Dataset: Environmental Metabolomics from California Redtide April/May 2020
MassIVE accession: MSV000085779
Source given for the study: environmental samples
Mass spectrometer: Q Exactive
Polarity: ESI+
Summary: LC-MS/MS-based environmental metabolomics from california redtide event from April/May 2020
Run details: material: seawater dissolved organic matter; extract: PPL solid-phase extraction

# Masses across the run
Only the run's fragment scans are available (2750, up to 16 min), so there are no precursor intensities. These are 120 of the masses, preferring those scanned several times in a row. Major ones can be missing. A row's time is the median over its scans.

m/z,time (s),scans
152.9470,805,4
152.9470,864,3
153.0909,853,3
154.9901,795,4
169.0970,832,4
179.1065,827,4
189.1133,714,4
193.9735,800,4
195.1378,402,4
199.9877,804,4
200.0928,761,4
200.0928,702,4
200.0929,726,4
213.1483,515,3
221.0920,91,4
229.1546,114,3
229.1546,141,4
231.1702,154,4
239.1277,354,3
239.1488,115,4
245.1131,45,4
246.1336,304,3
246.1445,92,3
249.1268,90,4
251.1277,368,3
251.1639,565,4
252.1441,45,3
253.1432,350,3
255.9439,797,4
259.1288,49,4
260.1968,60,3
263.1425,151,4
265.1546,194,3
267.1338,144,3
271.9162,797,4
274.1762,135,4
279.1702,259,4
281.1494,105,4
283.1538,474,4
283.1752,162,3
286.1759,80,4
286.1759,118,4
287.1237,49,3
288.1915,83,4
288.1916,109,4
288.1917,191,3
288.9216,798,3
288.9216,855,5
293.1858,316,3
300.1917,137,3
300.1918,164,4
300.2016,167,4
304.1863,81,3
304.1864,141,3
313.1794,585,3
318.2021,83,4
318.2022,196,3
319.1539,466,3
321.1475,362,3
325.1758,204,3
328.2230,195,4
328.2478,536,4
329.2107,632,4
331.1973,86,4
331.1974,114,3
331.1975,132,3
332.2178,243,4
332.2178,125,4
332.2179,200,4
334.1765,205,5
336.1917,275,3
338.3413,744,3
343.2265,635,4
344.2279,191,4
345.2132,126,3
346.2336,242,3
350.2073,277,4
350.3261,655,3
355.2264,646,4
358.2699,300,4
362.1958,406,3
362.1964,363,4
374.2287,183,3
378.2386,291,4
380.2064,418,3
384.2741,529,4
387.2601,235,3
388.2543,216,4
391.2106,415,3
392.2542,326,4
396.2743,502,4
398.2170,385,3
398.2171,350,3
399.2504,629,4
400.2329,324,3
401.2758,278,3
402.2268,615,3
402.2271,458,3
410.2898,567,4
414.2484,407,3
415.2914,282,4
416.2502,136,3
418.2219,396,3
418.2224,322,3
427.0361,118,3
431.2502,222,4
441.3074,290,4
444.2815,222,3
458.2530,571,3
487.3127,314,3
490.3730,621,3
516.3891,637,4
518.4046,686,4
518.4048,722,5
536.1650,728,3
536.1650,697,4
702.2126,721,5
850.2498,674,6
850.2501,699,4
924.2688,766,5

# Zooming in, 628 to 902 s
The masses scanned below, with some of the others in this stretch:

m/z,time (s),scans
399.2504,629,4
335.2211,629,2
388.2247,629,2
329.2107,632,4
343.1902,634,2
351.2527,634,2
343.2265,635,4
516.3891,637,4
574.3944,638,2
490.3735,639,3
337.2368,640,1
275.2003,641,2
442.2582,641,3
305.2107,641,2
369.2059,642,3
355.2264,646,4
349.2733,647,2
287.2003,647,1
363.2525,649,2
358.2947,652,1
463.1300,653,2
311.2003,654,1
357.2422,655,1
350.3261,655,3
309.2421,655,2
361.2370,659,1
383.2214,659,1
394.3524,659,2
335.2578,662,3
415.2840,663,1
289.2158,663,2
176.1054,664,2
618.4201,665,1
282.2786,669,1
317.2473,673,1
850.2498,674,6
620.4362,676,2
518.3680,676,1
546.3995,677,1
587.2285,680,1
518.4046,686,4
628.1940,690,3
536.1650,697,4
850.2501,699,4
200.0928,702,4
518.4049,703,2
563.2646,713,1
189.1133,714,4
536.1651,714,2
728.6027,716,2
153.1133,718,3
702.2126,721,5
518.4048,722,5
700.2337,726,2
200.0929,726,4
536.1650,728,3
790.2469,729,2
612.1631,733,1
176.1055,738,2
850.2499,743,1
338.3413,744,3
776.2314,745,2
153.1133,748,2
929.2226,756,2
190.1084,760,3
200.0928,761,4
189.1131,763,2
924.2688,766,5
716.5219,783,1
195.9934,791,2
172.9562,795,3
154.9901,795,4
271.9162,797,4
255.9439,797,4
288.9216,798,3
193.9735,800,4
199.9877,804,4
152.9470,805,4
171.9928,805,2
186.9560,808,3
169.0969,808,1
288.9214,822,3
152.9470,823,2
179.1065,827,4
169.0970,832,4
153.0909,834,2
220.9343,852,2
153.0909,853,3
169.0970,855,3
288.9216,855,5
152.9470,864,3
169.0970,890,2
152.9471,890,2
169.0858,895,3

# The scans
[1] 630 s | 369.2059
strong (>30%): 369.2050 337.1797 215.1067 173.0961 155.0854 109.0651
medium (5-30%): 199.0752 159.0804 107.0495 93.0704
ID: Ion formula C23H29O4+; adduct and structure open.

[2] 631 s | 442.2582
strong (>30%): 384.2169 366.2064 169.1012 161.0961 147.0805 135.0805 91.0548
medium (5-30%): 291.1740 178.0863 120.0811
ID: Fragments: 384.2169 C23H30NO4+, 135.0805 C9H11O+, 91.0548 C7H7+. Tentative composition C26H36NO5+.

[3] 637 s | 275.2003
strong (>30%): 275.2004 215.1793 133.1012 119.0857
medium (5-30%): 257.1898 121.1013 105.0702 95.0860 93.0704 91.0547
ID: Ion formula C18H27O2+; adduct and structure open. Likely class: Fatty Acyls.

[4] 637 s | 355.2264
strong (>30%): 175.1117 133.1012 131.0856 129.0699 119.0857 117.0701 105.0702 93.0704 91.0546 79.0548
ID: Ion formula C23H31O3+; adduct and structure open.

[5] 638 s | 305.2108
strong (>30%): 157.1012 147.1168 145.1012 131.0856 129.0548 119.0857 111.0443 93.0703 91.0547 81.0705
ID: Ion formula C19H29O3+; adduct and structure open.

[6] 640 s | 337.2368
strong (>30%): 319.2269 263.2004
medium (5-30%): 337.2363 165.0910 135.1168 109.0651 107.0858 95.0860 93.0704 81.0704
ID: Peaks explained: 319.2269 C20H31O3+, 263.2004 C17H27O2+, 165.0910 C10H13O2+, 135.1168 C10H15+, 107.0858 C8H11+, 95.0860 C7H11+. Ion formula C20H33O4+; adduct and structure open.

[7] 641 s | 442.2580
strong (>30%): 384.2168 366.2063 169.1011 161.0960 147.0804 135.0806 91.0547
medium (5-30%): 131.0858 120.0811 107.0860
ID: Assigned product ions: 384.2168 C23H30NO4+, 135.0806 C9H11O+. Tentative composition C26H36NO5+.

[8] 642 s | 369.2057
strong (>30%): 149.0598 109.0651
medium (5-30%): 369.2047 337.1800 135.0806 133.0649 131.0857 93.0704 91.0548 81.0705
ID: Assigned ions: 149.0598 C9H9O2+, 135.0806 C9H11O+, 109.0651 C7H9O+, 93.0704 C7H9+. Ion formula C23H29O4+; adduct and structure open.

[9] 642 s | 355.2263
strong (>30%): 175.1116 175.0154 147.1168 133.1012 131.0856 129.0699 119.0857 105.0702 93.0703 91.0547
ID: Ion formula C23H31O3+; adduct and structure open.

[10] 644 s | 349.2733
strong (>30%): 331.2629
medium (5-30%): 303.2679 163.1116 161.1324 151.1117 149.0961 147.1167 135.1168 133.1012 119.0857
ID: Peaks explained: 331.2629 C22H35O2+, 303.2679 C21H35O+, 163.1116 C11H15O+. Ion formula C22H37O3+; adduct and structure open.
Possible structures for C22H36O3 [M+H]+ (probability):
- CC=Cc1oc(CCCCCCCCCCCCC(=O)O)c(C)c1C (in silico) (0.06)
- CCCC=Cc1oc(CCCCCCCCCCC(=O)O)c(C)c1C (0.06)
- other (0.88)

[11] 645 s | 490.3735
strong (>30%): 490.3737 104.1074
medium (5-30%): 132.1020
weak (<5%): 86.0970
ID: Fragments: 132.1020 C6H14NO2+, 104.1074 C5H14NO+. Ion formula C26H52NO7+; adduct and structure open.

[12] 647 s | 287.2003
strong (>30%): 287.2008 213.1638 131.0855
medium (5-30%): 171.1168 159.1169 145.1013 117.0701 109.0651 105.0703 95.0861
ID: Ion formula C19H27O2+; adduct and structure open.

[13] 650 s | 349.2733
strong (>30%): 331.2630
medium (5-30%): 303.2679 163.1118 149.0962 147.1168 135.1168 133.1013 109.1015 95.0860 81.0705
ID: Assigned ions: 331.2630 C22H35O2+, 303.2679 C21H35O+, 163.1118 C11H15O+. Ion formula C22H37O3+; adduct and structure open.
Possible structures for C22H36O3 [M+H]+ (probability):
- CC=Cc1oc(CCCCCCCCCCCCC(=O)O)c(C)c1C (in silico) (0.06)
- CCCC=Cc1oc(CCCCCCCCCCC(=O)O)c(C)c1C (0.06)
- other (0.88)

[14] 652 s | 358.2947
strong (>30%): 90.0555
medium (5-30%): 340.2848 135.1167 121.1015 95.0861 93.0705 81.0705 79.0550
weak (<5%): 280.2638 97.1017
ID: Fragment formulas: 340.2848 C20H38NO3+, 90.0555 C3H8NO2+. Ion formula C20H40NO4+; adduct and structure open. Likely class: Carboxylic acids and derivatives.

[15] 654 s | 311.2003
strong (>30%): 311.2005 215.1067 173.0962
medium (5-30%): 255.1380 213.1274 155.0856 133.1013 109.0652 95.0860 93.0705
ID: Ion formula C21H27O2+; adduct and structure open.

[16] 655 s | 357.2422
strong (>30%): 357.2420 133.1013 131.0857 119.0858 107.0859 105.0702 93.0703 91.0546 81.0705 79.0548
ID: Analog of 4-Androsten-11beta-ol-3,17-dione (CC12CC(O)C3C(CCC4=CC(=O)CCC43C)C1CCC2=O); mass difference +54.0470, +C4H6. That gives C23H32O3 ([M+H]+). The link is tentative.

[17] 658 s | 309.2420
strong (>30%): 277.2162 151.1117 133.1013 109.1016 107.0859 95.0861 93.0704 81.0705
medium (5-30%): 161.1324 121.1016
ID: Peaks explained: 277.2162 C18H29O2+, 109.1016 C8H13+, 93.0704 C7H9+, 81.0705 C6H9+. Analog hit: FA 18:3;O | [M+H]+ | delta +14.0157 | +CH2. Likely C19H32O3, observed as [M+H]+. The formula is firmer than the structure.

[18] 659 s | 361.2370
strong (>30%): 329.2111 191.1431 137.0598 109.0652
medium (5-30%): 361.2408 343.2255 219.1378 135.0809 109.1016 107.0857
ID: Ion formula C22H33O4+; adduct and structure open.

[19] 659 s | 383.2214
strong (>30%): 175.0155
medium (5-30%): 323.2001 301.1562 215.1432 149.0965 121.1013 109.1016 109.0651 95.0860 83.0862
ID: Neutral losses: C2H4O2 to 323.2001. Tentative composition C24H31O4+. This scan alone may not settle the call.

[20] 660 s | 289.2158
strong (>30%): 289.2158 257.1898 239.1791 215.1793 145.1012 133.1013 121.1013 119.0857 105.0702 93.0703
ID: Peaks explained: 257.1898 C18H25O+, 239.1791 C18H23+, 215.1793 C16H23+, 145.1012 C11H13+. Ion formula C19H29O2+; adduct and structure open.

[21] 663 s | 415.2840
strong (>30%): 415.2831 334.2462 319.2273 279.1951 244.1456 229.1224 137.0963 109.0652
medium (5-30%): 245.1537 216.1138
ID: Ion formula C26H39O4+; adduct and structure open.

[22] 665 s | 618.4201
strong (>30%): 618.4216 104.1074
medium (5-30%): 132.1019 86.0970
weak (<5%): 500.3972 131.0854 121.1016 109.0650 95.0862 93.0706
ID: Low-mass fragments fit 132.1019 C6H14NO2+, 104.1074 C5H14NO+, 86.0970 C5H12N+. Candidate ion formulas, none certain: C32H60NO10+ 0.62. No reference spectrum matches.

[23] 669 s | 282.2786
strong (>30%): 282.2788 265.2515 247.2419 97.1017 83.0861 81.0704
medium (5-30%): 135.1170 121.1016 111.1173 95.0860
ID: FA 18:1 amide, C18H35NO, [M+H]+ (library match). Double-bond position and branching are not determined. Belongs to fatty acid amide.

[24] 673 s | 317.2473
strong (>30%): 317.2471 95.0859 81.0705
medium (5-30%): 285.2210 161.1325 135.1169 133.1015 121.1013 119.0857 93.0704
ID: Ion formula C21H33O2+; adduct and structure open.

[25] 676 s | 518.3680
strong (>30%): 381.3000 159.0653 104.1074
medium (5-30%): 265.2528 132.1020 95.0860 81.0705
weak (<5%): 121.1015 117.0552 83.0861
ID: Ion formula C27H52NO8+; adduct and structure open.

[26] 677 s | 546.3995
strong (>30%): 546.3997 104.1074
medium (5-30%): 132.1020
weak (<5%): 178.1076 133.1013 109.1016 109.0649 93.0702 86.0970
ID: Low-mass fragments fit 132.1020 C6H14NO2+, 104.1074 C5H14NO+. Candidate ion formulas, none certain: C29H56NO8+ 0.82. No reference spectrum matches.

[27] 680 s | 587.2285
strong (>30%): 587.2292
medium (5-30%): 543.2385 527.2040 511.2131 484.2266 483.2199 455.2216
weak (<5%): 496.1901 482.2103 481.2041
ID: Ion C35H31N4O5+, likely [M+H]+ of C35H30N4O5; structure open. Likely class: Tetrapyrroles and derivatives.

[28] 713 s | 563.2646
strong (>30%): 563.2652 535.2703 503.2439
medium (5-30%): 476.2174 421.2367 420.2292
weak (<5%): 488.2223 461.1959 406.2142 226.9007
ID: Neutral losses: CO to 535.2703, C2H4O2 to 503.2439. Fragment formulas: 535.2703 C33H35N4O3+, 503.2439 C32H31N4O2+, 420.2292 C25H30N3O3+. Tentative composition C34H35N4O4+. Likely class: Tetrapyrroles and derivatives.
Possible structures for C34H34N4O4 [M+H]+ (probability):
- C=CC1=C(C)c2cc3[nH]c(cc4nc(cc5[nH]c(cc1n2)c(C)c5CCC(=O)O)C(CCOC=O)=C4C)c(C)c3C=C (0.20)
- other (0.80)

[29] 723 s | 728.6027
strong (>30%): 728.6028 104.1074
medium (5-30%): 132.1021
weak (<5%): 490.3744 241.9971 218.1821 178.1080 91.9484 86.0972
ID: Tentative composition C42H82NO8+.

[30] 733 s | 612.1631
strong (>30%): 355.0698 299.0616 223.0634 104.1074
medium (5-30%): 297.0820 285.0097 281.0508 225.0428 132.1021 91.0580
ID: Low-mass fragments fit 132.1021 C6H14NO2+, 104.1074 C5H14NO+. No confident formula. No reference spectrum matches.

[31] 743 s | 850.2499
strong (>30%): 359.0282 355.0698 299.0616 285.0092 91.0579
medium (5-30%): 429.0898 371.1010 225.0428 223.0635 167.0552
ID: Likely siloxane background ion.

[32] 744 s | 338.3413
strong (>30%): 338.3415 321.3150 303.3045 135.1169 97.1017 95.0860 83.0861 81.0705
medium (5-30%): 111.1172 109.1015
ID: Ion C22H44NO+, likely [M+H]+ of C22H43NO; structure open. Likely class: Fatty Acyls.

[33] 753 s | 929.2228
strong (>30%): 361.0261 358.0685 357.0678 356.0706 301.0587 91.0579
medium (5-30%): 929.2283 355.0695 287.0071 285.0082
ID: No confident formula. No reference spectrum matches.

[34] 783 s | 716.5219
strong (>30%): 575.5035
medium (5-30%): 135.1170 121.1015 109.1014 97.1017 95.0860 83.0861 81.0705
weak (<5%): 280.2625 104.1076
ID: Peaks explained: 575.5035 C37H67O4+, 95.0860 C7H11+, 81.0705 C6H9+. PE 34:2, C39H74NO8P, [M+H]+; phosphatidylethanolamine by its class-specific fragments. Sum composition; the individual chains are not resolved.

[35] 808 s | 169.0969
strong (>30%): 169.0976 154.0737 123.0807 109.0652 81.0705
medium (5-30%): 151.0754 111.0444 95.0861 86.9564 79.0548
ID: Ion formula C8H13N2O2+; adduct and structure open.

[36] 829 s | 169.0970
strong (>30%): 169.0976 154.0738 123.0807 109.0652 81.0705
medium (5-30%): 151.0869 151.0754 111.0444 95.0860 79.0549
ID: Ion formula C8H13N2O2+; adduct and structure open.

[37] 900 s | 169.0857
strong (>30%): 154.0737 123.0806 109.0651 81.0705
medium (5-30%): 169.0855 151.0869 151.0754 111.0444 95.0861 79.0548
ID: Neutral losses: H2O to 151.0754, CH2O2 to 123.0806, C2H4O2 to 109.0651, C2H2O3 to 95.0861. Fragment formulas: 123.0806 C8H11O+, 109.0651 C7H9O+, 81.0705 C6H9+. Ion C9H13O3+, likely [M+H]+ of C9H12O3; structure open.
Possible structures for C9H12O3 [M+H]+ (probability):
- 3-methyl-2-(3-oxobutyl)-2H-furan-5-one, CC(=O)CCC1OC(=O)C=C1C (0.21)
- 3,5-dimethyl-5-(2-oxopropyl)furan-2-one, CC(=O)CC1(C)C=C(C)C(=O)O1 (0.10)
- CC(=O)CCC1=C(C)COC1=O (in silico) (0.05)
- other (0.64)

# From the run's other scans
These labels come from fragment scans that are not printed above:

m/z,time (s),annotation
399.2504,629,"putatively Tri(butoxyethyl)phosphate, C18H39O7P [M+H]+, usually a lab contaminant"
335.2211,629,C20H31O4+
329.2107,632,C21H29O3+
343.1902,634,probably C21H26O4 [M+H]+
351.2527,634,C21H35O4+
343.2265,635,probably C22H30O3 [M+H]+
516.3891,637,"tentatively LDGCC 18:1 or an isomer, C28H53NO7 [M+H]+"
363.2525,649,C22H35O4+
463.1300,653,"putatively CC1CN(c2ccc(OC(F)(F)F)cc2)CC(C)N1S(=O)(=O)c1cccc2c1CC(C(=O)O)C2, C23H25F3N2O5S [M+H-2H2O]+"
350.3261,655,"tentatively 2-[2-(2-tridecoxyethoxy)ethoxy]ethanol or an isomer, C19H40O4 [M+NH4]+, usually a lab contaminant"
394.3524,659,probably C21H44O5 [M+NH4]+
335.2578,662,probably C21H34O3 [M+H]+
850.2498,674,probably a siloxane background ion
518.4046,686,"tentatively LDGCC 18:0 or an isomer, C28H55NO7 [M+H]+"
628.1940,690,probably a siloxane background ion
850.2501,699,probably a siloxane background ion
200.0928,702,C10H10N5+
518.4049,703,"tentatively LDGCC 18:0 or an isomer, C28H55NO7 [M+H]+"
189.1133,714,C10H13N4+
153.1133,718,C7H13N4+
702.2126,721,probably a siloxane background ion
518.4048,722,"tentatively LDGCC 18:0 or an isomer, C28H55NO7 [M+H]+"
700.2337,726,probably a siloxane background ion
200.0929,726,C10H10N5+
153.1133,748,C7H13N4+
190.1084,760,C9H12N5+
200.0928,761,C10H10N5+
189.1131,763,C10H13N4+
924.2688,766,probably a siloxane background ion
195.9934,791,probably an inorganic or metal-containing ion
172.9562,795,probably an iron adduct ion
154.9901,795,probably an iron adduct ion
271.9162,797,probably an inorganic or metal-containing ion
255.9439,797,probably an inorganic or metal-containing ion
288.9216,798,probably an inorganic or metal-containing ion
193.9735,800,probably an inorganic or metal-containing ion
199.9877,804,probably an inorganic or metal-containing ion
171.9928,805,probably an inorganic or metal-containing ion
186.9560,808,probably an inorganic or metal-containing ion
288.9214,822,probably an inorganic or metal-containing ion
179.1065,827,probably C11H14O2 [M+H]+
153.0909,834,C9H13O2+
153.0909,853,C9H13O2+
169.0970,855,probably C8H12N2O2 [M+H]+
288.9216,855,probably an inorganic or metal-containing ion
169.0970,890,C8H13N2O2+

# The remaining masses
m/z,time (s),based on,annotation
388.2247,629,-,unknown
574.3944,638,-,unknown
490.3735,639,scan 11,C26H52NO7+
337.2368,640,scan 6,C20H33O4+
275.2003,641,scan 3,C18H27O2+
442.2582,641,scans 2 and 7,tentatively C26H36NO5+
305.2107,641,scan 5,C19H29O3+
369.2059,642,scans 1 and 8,C23H29O4+
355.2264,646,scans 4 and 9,C23H31O3+
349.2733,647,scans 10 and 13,C22H37O3+
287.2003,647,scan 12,C19H27O2+
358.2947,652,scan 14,C20H40NO4+
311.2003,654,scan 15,C21H27O2+
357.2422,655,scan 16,probably C23H32O3 [M+H]+
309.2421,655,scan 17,probably C19H32O3 [M+H]+
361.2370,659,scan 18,C22H33O4+
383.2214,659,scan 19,tentatively C24H31O4+
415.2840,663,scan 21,C26H39O4+
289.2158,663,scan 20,C19H29O2+
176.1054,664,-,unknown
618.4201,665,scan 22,unknown
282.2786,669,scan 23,"putatively FA 18:1 amide, C18H35NO [M+H]+, usually a lab contaminant"
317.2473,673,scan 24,C21H33O2+
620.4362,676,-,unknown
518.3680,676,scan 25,C27H52NO8+
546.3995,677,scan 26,unknown
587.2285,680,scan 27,probably C35H30N4O5 [M+H]+
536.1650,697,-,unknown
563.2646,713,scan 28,tentatively C34H35N4O4+
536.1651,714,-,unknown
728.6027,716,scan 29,tentatively C42H82NO8+
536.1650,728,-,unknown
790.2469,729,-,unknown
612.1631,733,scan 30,unknown
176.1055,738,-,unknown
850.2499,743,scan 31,probably a siloxane background ion
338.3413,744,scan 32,probably C22H43NO [M+H]+
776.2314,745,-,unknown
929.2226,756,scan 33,unknown
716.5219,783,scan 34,"PE 34:2, C39H74NO8P [M+H]+"
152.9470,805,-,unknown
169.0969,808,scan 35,C8H13N2O2+
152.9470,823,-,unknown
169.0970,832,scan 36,C8H13N2O2+
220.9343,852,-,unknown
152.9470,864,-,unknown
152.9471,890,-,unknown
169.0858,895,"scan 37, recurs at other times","probably C9H12O3 [M+H]+ (perhaps background, or a peak's tail)"